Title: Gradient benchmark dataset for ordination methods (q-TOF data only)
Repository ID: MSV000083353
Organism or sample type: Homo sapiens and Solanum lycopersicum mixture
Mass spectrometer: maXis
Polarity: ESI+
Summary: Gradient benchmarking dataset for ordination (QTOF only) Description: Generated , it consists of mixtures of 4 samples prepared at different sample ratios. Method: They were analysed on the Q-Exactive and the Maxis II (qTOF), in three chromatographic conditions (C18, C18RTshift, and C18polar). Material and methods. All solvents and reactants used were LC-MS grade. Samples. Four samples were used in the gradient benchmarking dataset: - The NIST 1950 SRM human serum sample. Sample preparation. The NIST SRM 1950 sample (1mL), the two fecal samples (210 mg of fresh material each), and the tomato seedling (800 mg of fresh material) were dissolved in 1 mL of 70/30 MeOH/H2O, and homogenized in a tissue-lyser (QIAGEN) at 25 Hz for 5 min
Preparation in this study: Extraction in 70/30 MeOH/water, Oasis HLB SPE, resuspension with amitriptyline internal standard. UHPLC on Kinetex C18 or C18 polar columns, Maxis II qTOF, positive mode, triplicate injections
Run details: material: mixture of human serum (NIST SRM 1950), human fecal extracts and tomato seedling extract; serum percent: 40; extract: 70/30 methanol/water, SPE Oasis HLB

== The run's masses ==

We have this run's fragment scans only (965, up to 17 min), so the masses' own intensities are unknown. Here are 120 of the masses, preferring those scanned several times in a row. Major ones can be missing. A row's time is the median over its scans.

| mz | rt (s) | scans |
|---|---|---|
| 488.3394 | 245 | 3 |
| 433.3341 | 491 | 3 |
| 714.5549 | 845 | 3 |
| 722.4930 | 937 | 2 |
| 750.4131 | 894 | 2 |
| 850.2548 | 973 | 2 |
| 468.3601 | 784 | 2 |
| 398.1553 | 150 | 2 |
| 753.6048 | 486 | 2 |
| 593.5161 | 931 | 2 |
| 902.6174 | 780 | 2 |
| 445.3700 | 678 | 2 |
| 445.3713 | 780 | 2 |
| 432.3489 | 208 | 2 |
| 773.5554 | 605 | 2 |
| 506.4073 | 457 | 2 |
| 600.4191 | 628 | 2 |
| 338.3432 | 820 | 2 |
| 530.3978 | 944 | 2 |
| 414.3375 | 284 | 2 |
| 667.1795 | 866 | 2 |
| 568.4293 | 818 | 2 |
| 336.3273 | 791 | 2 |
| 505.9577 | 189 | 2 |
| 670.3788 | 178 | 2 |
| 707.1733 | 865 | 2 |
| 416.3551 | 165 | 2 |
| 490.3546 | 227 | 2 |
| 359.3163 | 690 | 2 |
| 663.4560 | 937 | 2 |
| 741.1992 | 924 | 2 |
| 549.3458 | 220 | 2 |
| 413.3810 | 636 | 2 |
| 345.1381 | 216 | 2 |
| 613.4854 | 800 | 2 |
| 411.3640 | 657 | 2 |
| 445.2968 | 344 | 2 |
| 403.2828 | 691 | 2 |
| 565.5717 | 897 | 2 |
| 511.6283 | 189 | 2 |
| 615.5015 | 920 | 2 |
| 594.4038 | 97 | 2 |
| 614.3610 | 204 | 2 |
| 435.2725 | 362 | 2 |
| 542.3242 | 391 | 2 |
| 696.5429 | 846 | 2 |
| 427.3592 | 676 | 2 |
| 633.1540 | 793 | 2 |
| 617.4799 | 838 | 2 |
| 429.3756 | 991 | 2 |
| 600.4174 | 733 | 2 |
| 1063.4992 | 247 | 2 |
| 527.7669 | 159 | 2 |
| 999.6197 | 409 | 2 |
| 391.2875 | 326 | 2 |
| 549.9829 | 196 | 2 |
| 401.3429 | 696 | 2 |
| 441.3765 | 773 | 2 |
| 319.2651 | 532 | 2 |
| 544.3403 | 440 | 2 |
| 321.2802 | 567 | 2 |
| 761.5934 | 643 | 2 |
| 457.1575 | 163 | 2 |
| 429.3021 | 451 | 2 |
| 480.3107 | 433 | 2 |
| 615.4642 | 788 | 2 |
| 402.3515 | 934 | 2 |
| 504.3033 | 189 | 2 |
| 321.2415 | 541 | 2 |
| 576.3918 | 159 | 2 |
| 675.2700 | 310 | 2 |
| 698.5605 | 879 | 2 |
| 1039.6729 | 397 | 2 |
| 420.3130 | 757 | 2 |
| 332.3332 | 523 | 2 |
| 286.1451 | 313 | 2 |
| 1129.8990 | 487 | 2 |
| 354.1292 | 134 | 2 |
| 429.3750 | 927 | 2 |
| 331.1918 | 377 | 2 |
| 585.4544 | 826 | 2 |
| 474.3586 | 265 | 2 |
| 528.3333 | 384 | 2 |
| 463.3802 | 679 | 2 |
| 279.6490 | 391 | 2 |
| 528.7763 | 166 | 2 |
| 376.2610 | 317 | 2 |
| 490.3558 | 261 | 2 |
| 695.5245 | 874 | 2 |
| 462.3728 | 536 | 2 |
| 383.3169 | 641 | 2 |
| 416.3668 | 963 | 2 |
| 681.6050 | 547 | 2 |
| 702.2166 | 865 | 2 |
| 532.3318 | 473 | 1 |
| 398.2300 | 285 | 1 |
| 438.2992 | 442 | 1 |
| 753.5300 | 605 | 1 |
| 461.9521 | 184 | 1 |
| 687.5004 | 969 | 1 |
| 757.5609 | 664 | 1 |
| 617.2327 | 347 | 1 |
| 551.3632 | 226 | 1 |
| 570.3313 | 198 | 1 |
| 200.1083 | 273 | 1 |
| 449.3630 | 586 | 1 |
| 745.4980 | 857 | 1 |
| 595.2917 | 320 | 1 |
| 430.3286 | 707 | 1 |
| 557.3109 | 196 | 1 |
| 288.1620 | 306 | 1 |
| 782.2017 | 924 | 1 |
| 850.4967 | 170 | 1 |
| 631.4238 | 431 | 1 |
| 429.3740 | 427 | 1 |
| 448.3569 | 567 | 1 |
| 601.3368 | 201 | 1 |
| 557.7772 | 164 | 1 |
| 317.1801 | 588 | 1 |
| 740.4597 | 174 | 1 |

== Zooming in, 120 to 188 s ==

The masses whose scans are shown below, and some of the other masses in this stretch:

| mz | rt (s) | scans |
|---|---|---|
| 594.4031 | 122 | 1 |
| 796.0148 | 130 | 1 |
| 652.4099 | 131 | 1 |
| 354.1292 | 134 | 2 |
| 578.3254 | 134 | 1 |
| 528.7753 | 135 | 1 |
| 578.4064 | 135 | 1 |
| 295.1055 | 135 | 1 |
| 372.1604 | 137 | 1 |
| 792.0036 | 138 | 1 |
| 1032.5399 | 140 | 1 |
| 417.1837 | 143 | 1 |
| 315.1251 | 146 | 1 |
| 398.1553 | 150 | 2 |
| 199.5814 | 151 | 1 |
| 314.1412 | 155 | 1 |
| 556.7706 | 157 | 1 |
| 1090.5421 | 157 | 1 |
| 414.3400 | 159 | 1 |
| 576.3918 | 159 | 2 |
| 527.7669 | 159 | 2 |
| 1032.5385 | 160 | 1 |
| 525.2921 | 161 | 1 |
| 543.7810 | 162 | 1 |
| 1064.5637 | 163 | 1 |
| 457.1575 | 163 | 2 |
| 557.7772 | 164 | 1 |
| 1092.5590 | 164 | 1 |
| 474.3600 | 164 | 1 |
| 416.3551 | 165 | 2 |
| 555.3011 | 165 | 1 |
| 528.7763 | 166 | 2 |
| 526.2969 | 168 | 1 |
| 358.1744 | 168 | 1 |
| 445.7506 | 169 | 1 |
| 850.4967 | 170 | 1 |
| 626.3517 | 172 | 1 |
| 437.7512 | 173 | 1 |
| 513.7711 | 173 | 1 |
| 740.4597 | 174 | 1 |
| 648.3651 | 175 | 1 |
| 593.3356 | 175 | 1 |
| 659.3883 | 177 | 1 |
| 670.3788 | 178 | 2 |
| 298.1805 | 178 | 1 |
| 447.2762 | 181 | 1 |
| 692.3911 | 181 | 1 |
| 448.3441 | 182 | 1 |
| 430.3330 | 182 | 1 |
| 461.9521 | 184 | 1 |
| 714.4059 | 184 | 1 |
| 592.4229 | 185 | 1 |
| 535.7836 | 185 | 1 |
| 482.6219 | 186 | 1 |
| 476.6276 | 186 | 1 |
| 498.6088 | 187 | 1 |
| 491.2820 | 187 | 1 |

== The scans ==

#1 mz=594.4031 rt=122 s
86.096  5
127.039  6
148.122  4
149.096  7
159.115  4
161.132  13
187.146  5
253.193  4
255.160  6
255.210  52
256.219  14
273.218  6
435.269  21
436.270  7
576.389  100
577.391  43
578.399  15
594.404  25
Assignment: Precursor loses H2O to 576.389. Ion C33H56NO8+, likely [M+H]+ of C33H55NO8; structure open. (p = 0.89). Likely class: Steroids and steroid derivatives.
Ranked candidates for C33H55NO8 [M+H]+:
- CC1CNC2(OC3CC4C5CCC6CC(OC7OC(CO)C(O)C(O)C7O)CCC6(C)C5CCC4(C)C3C2C)C(O)C1 (in silico): 18%
- none of these: 82%

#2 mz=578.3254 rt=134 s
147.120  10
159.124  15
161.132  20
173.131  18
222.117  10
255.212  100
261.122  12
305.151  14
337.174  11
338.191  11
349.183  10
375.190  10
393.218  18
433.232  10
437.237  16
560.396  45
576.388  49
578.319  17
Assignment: Tentative composition C33H44N3O6+. (p = 0.55)

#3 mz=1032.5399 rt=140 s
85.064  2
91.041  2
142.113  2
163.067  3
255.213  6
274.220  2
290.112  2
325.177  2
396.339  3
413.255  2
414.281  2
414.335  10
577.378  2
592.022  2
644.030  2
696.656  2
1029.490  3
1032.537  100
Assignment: The ion is C50H82NO21+. A better scan would help confirm this.

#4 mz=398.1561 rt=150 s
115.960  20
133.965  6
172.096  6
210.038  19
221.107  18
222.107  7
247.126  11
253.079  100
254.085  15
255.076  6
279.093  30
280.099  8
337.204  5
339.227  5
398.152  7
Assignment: [M+H]+ of C21H23N3O3S; best candidate, uncertain: O=C(O)COCCN1CCN(C2=Nc3ccccc3Sc3ccccc32)CC1. (p = 0.59). Likely class: Benzothiazepines.
Ranked candidates for C21H23N3O3S [M+H]+:
- O=C(O)COCCN1CCN(C2=Nc3ccccc3Sc3ccccc32)CC1: 59%
- O=COCOCCN1CCN(C2=Nc3ccccc3Sc3ccccc32)CC1: 4%
- none of these: 37%

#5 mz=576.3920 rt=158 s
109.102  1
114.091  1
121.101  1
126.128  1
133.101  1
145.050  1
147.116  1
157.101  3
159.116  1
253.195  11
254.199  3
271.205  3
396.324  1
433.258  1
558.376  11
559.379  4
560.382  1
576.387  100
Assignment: Peaks explained: 253.195 C19H25+, 157.101 C12H13+. [M+H]+ of C33H53NO7; a weak lead is 3beta-{O-glucopyranosyloxy}-22alphaN-spirosol-5-ene, CC1CCC2(NC1)OC1CC3C4CC=C5CC(OC6OC(CO)C(O)C(O)C6O)CCC5(C)C4CCC3(C)C1C2C or something close to it. (p = 0.57) Likely class: Steroids and steroid derivatives.

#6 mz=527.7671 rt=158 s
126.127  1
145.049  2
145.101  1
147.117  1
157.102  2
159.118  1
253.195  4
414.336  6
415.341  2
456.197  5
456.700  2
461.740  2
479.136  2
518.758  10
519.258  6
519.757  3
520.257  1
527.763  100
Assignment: By mass alone: 157.102 C12H13+, 147.117 C11H15+, 145.101 C11H13+. No formula scored well. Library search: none.

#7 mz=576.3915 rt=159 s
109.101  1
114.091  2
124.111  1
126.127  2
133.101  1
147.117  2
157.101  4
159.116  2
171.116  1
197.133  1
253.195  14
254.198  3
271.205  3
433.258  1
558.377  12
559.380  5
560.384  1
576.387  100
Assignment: Precursor loses H2O to 558.377. [M+H]+ of C33H53NO7; a weak lead is 3beta-{O-glucopyranosyloxy}-22alphaN-spirosol-5-ene, CC1CCC2(NC1)OC1CC3C4CC=C5CC(OC6OC(CO)C(O)C(O)C6O)CCC5(C)C4CCC3(C)C1C2C or something close to it. (p = 0.57) Likely class: Steroids and steroid derivatives.

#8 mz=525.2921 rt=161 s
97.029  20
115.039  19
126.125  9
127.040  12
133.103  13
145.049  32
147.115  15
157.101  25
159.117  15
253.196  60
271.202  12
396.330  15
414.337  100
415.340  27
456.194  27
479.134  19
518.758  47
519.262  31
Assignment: By mass alone: 159.117 C12H15+, 157.101 C12H13+, 115.039 C5H7O3+, 97.029 C5H5O2+. No formula scored well. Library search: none.

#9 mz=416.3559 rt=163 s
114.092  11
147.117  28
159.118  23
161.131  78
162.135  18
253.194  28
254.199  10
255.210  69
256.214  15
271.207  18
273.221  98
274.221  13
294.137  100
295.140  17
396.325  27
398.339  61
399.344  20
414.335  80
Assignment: By mass alone: 147.117 C11H15+, 114.092 C6H12NO+. No formula scored well. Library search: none.

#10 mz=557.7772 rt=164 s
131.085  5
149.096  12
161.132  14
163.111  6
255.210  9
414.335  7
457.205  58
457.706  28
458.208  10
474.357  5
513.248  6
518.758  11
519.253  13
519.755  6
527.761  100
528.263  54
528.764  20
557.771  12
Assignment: By mass alone: 161.132 C12H17+, 131.085 C10H11+. No formula scored well. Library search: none.

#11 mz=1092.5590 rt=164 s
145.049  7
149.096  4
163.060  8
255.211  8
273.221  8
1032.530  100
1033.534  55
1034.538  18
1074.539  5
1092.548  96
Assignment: Tentative composition C52H86NO23+.

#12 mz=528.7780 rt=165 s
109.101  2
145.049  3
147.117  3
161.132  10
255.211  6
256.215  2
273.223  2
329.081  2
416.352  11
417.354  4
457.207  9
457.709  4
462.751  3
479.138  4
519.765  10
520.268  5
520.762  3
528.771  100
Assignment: By mass alone: 161.132 C12H17+, 147.117 C11H15+, 109.101 C8H13+. No formula scored well. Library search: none.

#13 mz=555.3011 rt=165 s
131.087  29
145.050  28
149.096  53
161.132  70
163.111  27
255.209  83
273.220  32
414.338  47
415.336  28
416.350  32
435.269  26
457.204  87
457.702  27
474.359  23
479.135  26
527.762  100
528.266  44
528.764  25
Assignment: By mass alone: 161.132 C12H17+. No formula scored well. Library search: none.

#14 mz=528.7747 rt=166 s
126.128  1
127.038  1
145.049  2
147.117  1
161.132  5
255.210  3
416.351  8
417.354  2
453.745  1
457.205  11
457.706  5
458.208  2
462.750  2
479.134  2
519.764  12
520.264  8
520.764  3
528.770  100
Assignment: By mass alone: 161.132 C12H17+, 147.117 C11H15+, 126.128 C8H16N+. No formula scored well. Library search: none.

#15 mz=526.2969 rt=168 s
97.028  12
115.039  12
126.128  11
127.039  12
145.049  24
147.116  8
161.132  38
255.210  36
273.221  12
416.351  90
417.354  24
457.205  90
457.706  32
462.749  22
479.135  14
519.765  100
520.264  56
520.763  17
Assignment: By mass alone: 161.132 C12H17+, 127.039 C6H7O3+, 126.128 C8H16N+, 115.039 C5H7O3+. No formula scored well. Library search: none.

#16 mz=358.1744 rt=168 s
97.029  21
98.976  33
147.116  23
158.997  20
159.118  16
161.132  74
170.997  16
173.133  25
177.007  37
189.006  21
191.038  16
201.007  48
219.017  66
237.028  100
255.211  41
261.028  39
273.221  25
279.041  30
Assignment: Probably not a sample metabolite as such: calcium adduct ion, CaC10H30N4O7+. (p = 0.55)

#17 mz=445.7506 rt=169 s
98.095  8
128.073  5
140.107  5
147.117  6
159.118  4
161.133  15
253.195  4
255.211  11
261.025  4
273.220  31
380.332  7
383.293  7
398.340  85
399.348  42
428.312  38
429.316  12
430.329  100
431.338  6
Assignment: By mass alone: 161.133 C12H17+, 147.117 C11H15+. No formula scored well. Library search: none.

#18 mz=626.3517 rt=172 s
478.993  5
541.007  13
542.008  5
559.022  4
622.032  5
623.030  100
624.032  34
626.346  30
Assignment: Tentative composition C30H53NNaO11+. Another ion of the same compound would help confirm this. Some main peaks are unassigned, so the spectrum may be mixed.

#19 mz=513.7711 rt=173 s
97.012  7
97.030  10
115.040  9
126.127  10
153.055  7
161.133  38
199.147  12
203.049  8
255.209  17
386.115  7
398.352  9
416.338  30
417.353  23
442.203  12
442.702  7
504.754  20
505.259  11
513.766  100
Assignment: By mass alone: 161.133 C12H17+, 153.055 C8H9O3+. No formula scored well. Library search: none.

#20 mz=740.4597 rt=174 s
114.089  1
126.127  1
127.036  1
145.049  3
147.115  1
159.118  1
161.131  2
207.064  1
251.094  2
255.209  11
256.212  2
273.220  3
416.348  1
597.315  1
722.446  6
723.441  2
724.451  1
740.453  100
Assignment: Precursor loses H2O to 722.446. By mass alone: 159.118 C12H15+. No formula scored well. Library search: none.

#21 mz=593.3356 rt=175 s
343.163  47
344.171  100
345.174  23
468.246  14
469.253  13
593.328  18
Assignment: Ion C33H45N4O6+, likely [M+H]+ of C33H44N4O6; structure open. (p = 0.74). Likely class: Tetrapyrroles and derivatives.
Ranked candidates for C33H44N4O6 [M+H]+:
- CCC1=C(C)C(Cc2[nH]c(C=C3N=C(CC4NC(=O)C(C)C4CC)C(C)=C3CCC(=O)O)c(CCC(=O)O)c2C)NC1=O (in silico): 16%
- none of these: 84%

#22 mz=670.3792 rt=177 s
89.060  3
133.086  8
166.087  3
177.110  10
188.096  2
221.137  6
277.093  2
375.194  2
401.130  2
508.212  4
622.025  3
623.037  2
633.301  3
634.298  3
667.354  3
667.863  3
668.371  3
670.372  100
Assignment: By mass alone: 133.086 C6H13O3+, 89.060 C4H9O2+. Often a marker: 133.086 (polyethylene glycol unit), 89.060 (polyethylene glycol unit); isomers are possible. No formula scored well. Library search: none.

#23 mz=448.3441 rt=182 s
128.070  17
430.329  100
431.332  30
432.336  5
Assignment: The ion is C27H46NO4+. A better scan would help confirm this.

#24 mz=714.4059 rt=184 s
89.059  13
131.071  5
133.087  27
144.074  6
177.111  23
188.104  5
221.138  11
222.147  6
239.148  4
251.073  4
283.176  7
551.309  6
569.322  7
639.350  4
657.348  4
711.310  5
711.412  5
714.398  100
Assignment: By mass alone: 133.087 C6H13O3+, 89.059 C4H9O2+. Often a marker: 133.087 (polyethylene glycol unit), 89.059 (polyethylene glycol unit); isomers are possible. No formula scored well. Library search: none.

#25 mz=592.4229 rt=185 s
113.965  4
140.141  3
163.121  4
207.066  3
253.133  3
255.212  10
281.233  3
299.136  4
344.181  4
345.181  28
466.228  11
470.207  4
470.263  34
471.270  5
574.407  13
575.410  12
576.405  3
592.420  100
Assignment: Tentative composition C34H58NO7+. A better scan would help confirm this.

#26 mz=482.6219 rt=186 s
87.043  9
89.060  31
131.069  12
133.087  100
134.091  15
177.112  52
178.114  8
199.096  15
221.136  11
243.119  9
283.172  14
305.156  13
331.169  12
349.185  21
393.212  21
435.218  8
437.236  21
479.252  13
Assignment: By mass alone: 89.060 C4H9O2+, 87.043 C4H7O2+. Often a marker: 89.060 (polyethylene glycol unit); isomers are possible. No formula scored well. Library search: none.

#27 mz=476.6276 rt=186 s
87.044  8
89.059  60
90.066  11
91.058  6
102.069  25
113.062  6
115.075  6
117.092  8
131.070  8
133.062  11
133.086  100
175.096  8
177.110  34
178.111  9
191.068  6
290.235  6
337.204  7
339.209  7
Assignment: By mass alone: 117.092 C6H13O2+, 115.075 C6H11O2+, 87.044 C4H7O2+. No formula scored well. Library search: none.

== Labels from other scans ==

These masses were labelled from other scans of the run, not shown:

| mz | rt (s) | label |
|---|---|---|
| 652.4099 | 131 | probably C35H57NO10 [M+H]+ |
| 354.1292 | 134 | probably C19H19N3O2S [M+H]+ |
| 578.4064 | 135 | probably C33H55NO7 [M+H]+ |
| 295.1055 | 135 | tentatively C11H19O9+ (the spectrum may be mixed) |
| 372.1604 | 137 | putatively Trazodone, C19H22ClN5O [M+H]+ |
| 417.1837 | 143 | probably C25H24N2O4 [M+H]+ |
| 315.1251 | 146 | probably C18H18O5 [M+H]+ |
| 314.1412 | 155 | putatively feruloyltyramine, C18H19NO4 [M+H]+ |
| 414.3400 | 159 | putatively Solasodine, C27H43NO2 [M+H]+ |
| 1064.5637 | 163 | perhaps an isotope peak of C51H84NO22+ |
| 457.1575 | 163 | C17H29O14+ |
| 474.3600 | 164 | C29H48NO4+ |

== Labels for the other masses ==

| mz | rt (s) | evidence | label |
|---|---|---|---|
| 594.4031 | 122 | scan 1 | probably C33H55NO8 [M+H]+ |
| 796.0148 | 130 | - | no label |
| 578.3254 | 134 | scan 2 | tentatively C33H44N3O6+ |
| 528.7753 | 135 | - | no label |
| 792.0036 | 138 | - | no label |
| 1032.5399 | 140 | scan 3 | probably C50H82NO21+ |
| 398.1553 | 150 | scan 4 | tentatively O=C(O)COCCN1CCN(C2=Nc3ccccc3Sc3ccccc32)CC1, C21H23N3O3S [M+H]+ |
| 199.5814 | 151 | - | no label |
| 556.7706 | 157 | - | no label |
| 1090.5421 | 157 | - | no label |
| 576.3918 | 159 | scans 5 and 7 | tentatively 3beta-{O-glucopyranosyloxy}-22alphaN-spirosol-5-ene or an isomer, C33H53NO7 [M+H]+ |
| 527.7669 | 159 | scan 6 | no label |
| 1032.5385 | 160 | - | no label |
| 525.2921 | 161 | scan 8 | no label |
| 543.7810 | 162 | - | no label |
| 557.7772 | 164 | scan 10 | no label |
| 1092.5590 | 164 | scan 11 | tentatively C52H86NO23+ |
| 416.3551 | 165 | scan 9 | no label |
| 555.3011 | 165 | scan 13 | no label |
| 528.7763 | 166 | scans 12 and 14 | no label |
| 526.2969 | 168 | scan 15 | no label |
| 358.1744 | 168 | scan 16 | probably a calcium adduct ion |
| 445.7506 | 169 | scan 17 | no label |
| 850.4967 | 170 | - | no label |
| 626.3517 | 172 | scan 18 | tentatively C30H53NNaO11+ (the spectrum may be mixed), in a PEG-type series, so probably a contaminant |
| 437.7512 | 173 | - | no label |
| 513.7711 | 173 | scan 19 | no label |
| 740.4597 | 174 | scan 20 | no label |
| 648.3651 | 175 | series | likely a PEG-type polymer or detergent, in a series with steps of C2H4O |
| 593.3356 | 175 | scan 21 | probably C33H44N4O6 [M+H]+ |
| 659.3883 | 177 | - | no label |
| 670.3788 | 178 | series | likely a PEG-type polymer or detergent, in a series with steps of C2H4O |
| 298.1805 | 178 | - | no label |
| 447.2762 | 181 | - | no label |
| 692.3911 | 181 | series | likely a PEG-type polymer or detergent, in a series with steps of C2H4O |
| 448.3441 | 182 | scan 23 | probably C27H46NO4+ |
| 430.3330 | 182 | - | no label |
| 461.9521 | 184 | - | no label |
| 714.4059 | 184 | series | likely a PEG-type polymer or detergent, in a series with steps of C2H4O |
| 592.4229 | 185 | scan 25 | tentatively C34H58NO7+ |
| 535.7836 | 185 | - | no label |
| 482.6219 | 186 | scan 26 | no label |
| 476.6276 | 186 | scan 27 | no label |
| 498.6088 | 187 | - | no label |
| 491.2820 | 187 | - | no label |